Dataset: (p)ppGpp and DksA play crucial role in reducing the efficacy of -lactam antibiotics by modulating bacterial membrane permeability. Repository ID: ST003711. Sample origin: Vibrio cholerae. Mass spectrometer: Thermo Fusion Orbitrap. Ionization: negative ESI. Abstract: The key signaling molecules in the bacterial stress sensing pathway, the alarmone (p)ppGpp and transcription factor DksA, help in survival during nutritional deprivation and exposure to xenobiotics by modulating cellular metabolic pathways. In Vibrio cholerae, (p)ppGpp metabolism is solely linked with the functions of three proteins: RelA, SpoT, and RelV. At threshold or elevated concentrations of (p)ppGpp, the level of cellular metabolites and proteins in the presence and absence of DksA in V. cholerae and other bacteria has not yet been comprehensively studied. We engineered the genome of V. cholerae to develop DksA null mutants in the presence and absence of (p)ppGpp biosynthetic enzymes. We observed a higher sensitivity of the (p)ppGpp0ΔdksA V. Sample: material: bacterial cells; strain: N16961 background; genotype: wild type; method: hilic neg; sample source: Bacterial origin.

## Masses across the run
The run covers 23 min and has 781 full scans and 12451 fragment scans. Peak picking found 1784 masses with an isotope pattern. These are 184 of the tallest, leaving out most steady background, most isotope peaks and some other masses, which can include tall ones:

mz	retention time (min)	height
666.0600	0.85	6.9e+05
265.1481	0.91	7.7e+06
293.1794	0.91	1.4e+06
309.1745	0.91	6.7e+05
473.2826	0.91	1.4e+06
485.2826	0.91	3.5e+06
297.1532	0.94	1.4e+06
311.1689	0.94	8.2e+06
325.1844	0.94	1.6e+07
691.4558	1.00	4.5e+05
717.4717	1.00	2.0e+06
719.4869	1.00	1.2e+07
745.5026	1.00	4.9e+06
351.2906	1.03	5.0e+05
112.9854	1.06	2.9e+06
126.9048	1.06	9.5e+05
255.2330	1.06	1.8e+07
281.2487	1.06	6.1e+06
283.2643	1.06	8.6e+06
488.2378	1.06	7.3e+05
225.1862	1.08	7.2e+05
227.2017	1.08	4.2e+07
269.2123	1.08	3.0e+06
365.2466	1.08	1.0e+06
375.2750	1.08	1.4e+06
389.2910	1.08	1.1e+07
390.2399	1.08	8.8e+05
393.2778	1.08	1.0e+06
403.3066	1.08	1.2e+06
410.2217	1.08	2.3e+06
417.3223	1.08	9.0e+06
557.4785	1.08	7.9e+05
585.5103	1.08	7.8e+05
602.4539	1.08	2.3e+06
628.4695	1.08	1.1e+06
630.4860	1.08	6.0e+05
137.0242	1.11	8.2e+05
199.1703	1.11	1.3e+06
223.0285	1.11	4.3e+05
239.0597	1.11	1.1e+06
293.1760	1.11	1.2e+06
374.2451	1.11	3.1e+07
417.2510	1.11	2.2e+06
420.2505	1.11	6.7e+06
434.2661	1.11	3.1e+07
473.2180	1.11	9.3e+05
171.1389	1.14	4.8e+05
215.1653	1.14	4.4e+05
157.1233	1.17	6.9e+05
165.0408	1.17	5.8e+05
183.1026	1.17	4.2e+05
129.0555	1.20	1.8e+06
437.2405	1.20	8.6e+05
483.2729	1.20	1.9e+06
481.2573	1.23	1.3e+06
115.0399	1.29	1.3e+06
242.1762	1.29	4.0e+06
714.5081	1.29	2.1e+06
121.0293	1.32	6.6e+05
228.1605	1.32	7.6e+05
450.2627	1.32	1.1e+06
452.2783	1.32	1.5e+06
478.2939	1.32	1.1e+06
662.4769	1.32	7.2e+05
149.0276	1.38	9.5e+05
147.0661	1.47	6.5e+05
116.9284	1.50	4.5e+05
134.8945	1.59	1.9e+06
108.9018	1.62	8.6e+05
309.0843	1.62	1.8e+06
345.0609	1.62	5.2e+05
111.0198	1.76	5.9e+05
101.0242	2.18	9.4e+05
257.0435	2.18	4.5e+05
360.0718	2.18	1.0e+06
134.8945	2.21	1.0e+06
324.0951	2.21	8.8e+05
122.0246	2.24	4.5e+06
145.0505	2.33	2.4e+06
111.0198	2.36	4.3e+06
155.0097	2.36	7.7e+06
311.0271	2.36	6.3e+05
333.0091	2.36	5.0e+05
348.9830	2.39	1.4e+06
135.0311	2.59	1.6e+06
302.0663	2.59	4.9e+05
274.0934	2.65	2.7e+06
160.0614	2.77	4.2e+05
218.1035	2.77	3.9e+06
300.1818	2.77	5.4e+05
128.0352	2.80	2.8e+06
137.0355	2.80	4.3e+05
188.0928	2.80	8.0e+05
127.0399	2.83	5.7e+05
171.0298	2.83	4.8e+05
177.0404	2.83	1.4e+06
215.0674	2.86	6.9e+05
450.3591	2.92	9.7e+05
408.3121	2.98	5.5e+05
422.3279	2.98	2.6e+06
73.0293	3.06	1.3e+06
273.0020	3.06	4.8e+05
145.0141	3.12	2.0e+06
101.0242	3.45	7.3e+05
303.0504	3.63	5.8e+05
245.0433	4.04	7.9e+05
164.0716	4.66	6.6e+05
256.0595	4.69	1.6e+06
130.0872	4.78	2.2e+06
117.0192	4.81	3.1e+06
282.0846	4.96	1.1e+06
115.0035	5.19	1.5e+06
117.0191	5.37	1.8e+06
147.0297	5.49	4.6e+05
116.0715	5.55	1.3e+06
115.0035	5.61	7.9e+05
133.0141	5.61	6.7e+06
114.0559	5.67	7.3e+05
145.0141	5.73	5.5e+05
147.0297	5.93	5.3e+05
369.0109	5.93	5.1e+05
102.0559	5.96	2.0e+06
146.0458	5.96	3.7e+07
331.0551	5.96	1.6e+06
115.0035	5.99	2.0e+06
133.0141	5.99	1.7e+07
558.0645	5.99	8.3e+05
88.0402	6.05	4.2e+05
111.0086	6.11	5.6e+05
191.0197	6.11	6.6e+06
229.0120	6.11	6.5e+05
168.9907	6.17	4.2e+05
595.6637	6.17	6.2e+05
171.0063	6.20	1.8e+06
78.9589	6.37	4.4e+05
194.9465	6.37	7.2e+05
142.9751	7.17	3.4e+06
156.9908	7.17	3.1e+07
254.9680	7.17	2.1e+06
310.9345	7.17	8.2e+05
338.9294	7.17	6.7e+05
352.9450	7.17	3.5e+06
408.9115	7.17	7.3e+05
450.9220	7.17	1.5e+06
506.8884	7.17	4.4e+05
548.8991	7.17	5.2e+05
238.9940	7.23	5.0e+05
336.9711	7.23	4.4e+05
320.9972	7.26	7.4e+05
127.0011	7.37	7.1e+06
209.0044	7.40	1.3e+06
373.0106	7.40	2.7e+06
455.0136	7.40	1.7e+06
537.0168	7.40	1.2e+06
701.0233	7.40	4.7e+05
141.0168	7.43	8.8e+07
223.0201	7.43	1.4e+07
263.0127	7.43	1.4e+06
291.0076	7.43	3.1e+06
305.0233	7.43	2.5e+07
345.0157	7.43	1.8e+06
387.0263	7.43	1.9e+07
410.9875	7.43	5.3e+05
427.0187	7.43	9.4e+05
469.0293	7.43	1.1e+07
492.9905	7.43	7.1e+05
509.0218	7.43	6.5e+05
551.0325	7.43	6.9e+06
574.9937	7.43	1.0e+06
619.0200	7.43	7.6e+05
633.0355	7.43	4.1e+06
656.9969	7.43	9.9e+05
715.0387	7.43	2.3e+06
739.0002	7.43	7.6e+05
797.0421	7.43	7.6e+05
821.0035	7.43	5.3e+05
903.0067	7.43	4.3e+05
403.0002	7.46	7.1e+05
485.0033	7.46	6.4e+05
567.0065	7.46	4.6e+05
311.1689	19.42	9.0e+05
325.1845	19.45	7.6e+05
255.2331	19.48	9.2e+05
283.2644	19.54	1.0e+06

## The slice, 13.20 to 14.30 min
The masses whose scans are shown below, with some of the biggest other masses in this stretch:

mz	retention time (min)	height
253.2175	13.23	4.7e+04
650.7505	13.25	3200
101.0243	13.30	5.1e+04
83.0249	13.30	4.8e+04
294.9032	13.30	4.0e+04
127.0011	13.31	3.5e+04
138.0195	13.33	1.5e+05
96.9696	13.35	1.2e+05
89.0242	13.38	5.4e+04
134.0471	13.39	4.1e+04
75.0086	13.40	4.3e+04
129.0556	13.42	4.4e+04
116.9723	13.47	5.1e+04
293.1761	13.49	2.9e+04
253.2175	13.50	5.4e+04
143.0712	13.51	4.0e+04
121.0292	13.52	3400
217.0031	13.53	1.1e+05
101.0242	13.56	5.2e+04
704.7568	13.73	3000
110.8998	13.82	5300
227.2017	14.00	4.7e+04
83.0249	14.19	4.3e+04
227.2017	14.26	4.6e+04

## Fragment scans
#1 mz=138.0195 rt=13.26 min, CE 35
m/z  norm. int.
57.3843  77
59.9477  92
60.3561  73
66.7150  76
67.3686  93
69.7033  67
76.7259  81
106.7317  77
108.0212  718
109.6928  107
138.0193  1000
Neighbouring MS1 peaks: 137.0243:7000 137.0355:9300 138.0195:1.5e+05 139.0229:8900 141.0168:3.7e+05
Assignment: Ion formula C6H4NO3-; adduct and structure open. This scan alone may not settle the call.

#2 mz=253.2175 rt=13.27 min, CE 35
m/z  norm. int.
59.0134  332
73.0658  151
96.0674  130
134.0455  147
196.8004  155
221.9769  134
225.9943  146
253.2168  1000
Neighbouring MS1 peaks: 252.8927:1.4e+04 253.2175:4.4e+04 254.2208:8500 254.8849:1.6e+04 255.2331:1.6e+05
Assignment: Assigned product ions: 73.0658 C4H9O-, 59.0134 C2H3O2-. Tentative composition C16H29O2-.

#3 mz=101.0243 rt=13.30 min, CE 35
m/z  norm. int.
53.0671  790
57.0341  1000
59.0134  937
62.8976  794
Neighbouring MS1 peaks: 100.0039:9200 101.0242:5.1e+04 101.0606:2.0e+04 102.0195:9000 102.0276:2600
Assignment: Precursor loses C2H2O to 59.0134, CO2 to 57.0341. Fragments: 59.0134 C2H3O2-, 57.0341 C3H5O-. Tentative composition C4H5O3-. Confidence 0.54.

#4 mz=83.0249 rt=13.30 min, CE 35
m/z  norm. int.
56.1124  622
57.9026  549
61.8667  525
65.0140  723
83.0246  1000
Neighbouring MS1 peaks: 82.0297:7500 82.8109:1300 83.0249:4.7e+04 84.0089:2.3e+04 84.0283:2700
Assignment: Precursor loses H2O to 65.0140. Tentative composition C3H3N2O-. This scan alone may not settle the call.

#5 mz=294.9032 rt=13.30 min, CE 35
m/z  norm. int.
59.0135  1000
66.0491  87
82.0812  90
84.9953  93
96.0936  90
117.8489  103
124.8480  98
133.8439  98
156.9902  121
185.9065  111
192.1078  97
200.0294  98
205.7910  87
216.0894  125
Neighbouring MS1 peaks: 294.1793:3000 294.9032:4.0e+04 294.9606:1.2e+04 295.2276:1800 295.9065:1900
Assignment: Probably not a sample metabolite as such: salt cluster ion, C4H6O8ClK2-. This scan alone may not settle the call. Confidence 0.94.

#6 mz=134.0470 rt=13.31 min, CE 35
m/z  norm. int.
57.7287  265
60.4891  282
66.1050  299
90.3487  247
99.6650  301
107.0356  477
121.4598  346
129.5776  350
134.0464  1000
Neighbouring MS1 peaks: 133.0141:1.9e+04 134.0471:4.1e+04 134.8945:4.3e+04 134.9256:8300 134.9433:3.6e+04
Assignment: Precursor loses HCN to 107.0356. Ion formula C5H4N5-; adduct and structure open. This scan alone may not settle the call. Some main peaks are unassigned, so the spectrum may be mixed.

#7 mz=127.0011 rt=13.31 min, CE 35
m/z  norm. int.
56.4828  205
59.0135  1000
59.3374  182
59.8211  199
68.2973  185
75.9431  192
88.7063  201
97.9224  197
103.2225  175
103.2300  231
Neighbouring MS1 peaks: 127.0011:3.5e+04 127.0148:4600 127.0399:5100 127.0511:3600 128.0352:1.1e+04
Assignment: Tentative composition C3H4NaO4-. This ion alone may not settle the call. Some main peaks are unassigned, so the spectrum may be mixed.

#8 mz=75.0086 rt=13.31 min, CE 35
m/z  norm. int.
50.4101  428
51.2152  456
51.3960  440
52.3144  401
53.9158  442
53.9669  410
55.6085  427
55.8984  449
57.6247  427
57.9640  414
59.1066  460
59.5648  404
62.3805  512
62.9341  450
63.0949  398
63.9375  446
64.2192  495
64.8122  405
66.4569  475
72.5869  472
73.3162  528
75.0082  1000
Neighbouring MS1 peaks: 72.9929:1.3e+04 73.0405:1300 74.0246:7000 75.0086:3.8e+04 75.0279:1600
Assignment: Reads as inorganic or metal-containing ion. Confidence 0.65.

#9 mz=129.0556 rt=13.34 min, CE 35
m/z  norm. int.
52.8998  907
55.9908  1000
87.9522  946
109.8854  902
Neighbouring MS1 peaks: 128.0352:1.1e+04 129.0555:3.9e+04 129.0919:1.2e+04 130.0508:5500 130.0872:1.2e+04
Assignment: Ion formula C6H9O3-; adduct and structure open. This scan alone may not settle the call. Some main peaks are unassigned, so the spectrum may be mixed.

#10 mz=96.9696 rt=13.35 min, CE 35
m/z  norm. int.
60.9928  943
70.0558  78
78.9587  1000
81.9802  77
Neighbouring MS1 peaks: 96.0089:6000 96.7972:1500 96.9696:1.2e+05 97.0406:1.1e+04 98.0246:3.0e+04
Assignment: Precursor loses H2O to 78.9587, HCl to 60.9928. Likely formula CH3ClO3 ([M-H]-, ion CH2ClO3-). This scan alone may not settle the call. Confidence 0.80.
Chance of each structure:
- chloromethanetriol, OC(O)(O)Cl as [M-H]-, p=0.21
- Carbonic acid, O=C(O)O as [M+Cl]-, p=0.05
- other, p=0.74

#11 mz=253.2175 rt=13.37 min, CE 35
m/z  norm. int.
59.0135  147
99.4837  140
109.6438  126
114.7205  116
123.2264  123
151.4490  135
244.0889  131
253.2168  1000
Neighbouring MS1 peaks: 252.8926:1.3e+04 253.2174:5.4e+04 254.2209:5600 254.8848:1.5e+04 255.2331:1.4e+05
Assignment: Tentative composition C16H29O2-. This scan alone may not settle the call.

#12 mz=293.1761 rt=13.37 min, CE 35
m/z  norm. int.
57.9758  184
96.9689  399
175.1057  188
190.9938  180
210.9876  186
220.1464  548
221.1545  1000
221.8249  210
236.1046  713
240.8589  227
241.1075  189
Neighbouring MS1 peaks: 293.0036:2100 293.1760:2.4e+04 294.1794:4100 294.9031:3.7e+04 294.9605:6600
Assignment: Ion formula C17H25O4-; adduct and structure open. This scan alone may not settle the call. Confidence 0.98.

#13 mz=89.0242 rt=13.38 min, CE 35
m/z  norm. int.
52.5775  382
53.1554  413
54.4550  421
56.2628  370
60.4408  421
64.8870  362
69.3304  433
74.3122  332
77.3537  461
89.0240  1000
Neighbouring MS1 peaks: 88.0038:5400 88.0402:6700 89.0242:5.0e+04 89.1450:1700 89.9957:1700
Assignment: Ion formula C3H5O3-; adduct and structure open. Possibly formed in the source. Some main peaks are unassigned, so the spectrum may be mixed.

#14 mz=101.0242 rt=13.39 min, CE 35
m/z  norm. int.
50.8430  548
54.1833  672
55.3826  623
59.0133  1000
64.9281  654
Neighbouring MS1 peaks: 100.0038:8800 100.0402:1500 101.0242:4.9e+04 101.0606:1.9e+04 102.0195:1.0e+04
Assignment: Precursor loses C2H2O to 59.0133. Ion formula C4H5O3-; adduct and structure open. This scan alone may not settle the call. Some main peaks are unassigned, so the spectrum may be mixed.

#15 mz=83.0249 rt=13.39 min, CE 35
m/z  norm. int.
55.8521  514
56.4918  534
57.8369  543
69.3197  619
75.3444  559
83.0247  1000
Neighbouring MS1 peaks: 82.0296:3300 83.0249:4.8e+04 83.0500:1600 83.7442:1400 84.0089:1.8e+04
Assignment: Tentative composition C3H3N2O-. This scan alone may not settle the call. Some main peaks are unassigned, so the spectrum may be mixed.

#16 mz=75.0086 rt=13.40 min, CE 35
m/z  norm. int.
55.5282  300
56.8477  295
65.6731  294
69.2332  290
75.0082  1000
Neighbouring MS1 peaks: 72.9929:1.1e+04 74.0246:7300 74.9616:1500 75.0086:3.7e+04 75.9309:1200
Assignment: Ion formula C2H3O3-; adduct and structure open. Possibly formed in the source. Some main peaks are unassigned, so the spectrum may be mixed.

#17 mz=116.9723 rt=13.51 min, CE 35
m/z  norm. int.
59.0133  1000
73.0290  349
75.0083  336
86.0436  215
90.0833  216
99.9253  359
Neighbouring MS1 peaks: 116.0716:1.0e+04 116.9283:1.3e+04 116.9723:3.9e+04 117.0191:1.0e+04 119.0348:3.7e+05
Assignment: No formula scored well. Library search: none.

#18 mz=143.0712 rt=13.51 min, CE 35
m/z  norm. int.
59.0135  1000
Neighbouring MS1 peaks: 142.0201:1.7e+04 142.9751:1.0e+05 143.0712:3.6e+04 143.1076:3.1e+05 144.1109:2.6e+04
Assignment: Likely formula C7H12O3 ([M-H]-, ion C7H11O3-). Confidence 0.82. The spectrum may be mixed.

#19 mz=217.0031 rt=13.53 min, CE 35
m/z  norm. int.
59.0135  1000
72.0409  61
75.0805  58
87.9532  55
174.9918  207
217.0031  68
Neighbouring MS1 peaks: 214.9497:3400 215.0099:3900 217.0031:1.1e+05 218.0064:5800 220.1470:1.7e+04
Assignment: Precursor loses C2H2O to 174.9918. No formula scored well. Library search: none.

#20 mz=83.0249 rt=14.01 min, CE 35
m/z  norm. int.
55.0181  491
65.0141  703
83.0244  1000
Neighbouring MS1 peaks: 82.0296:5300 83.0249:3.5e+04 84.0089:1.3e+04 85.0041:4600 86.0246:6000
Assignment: Likely formula C3H4N2O ([M-H]-, ion C3H3N2O-). Confidence 0.90.
Chance of each structure for C3H4N2O [M-H]-:
- 1,3-Dihydroimidazol-2-one, O=c1[nH]cc[nH]1, p=0.13
- 1,2-dihydropyrazol-3-one, O=c1cc[nH][nH]1, p=0.04
- other, p=0.83

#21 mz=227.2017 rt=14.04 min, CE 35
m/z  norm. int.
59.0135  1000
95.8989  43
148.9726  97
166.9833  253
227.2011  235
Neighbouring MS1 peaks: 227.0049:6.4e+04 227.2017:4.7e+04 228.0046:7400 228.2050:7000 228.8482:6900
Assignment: Likely formula C14H28O2 ([M-H]-, ion C14H27O2-). Confidence 0.94.
Chance of each structure for C14H28O2 [M-H]-:
- Dodecyl acetate, CCCCCCCCCCCCOC(C)=O, p=0.11
- Myristic acid, CCCCCCCCCCCCCC(=O)O, p=0.10
- other, p=0.79

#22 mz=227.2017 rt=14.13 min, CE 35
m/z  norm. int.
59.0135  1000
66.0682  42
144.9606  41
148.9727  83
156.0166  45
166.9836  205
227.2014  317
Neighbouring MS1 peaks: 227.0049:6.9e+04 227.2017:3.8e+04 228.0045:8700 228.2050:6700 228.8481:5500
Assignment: Likely formula C14H28O2 ([M-H]-, ion C14H27O2-). Confidence 0.94.
Chance of each structure for C14H28O2 [M-H]-:
- Dodecyl acetate, CCCCCCCCCCCCOC(C)=O, p=0.11
- Myristic acid, CCCCCCCCCCCCCC(=O)O, p=0.10
- other, p=0.79

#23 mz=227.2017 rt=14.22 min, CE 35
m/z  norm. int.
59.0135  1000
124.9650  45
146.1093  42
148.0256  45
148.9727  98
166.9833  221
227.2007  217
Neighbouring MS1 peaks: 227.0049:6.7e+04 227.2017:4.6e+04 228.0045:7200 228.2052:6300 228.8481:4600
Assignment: Likely formula C14H28O2 ([M-H]-, ion C14H27O2-). Confidence 0.93.
Chance of each structure for C14H28O2 [M-H]-:
- Dodecyl acetate, CCCCCCCCCCCCOC(C)=O, p=0.11
- Myristic acid, CCCCCCCCCCCCCC(=O)O, p=0.10
- other, p=0.79

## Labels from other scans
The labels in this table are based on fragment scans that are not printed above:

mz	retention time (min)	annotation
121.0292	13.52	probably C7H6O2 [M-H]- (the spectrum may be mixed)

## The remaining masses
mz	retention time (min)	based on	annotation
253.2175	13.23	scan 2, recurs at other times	tentatively C16H29O2- (perhaps background, or a peak's tail)
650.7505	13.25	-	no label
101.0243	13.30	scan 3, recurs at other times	tentatively C4H5O3- (perhaps background, or a peak's tail)
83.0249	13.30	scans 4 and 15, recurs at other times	tentatively C3H3N2O- (perhaps background, or a peak's tail)
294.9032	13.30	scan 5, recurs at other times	probably a salt cluster ion (perhaps background, or a peak's tail)
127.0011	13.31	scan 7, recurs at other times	tentatively C3H4NaO4- (the spectrum may be mixed) (perhaps background, or a peak's tail)
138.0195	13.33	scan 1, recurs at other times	probably C6H4NO3- (perhaps background, or a peak's tail)
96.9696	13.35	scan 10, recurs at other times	probably CH3ClO3 [M-H]- (perhaps background, or a peak's tail)
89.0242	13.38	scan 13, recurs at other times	probably C3H5O3- (the spectrum may be mixed) (perhaps background, or a peak's tail)
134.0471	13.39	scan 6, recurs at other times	probably C5H4N5- (the spectrum may be mixed) (perhaps background, or a peak's tail)
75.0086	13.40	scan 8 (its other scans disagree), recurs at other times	probably an inorganic or metal-containing ion (perhaps background, or a peak's tail)
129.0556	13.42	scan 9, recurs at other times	probably C6H9O3- (the spectrum may be mixed) (perhaps background, or a peak's tail)
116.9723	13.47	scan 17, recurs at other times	no label (perhaps background, or a peak's tail)
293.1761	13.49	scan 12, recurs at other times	probably C17H25O4- (perhaps background, or a peak's tail)
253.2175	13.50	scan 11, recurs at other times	tentatively C16H29O2- (perhaps background, or a peak's tail)
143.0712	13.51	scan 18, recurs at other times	probably C7H12O3 [M-H]- (the spectrum may be mixed) (perhaps background, or a peak's tail)
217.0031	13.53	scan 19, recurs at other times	no label (perhaps background, or a peak's tail)
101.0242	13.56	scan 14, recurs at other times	probably C4H5O3- (the spectrum may be mixed) (perhaps background, or a peak's tail)
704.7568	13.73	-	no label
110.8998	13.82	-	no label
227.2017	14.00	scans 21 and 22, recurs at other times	probably C14H28O2 [M-H]- (perhaps background, or a peak's tail)
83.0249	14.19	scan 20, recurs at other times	probably C3H4N2O [M-H]- (perhaps background, or a peak's tail)
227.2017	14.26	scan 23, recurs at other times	probably C14H28O2 [M-H]- (perhaps background, or a peak's tail)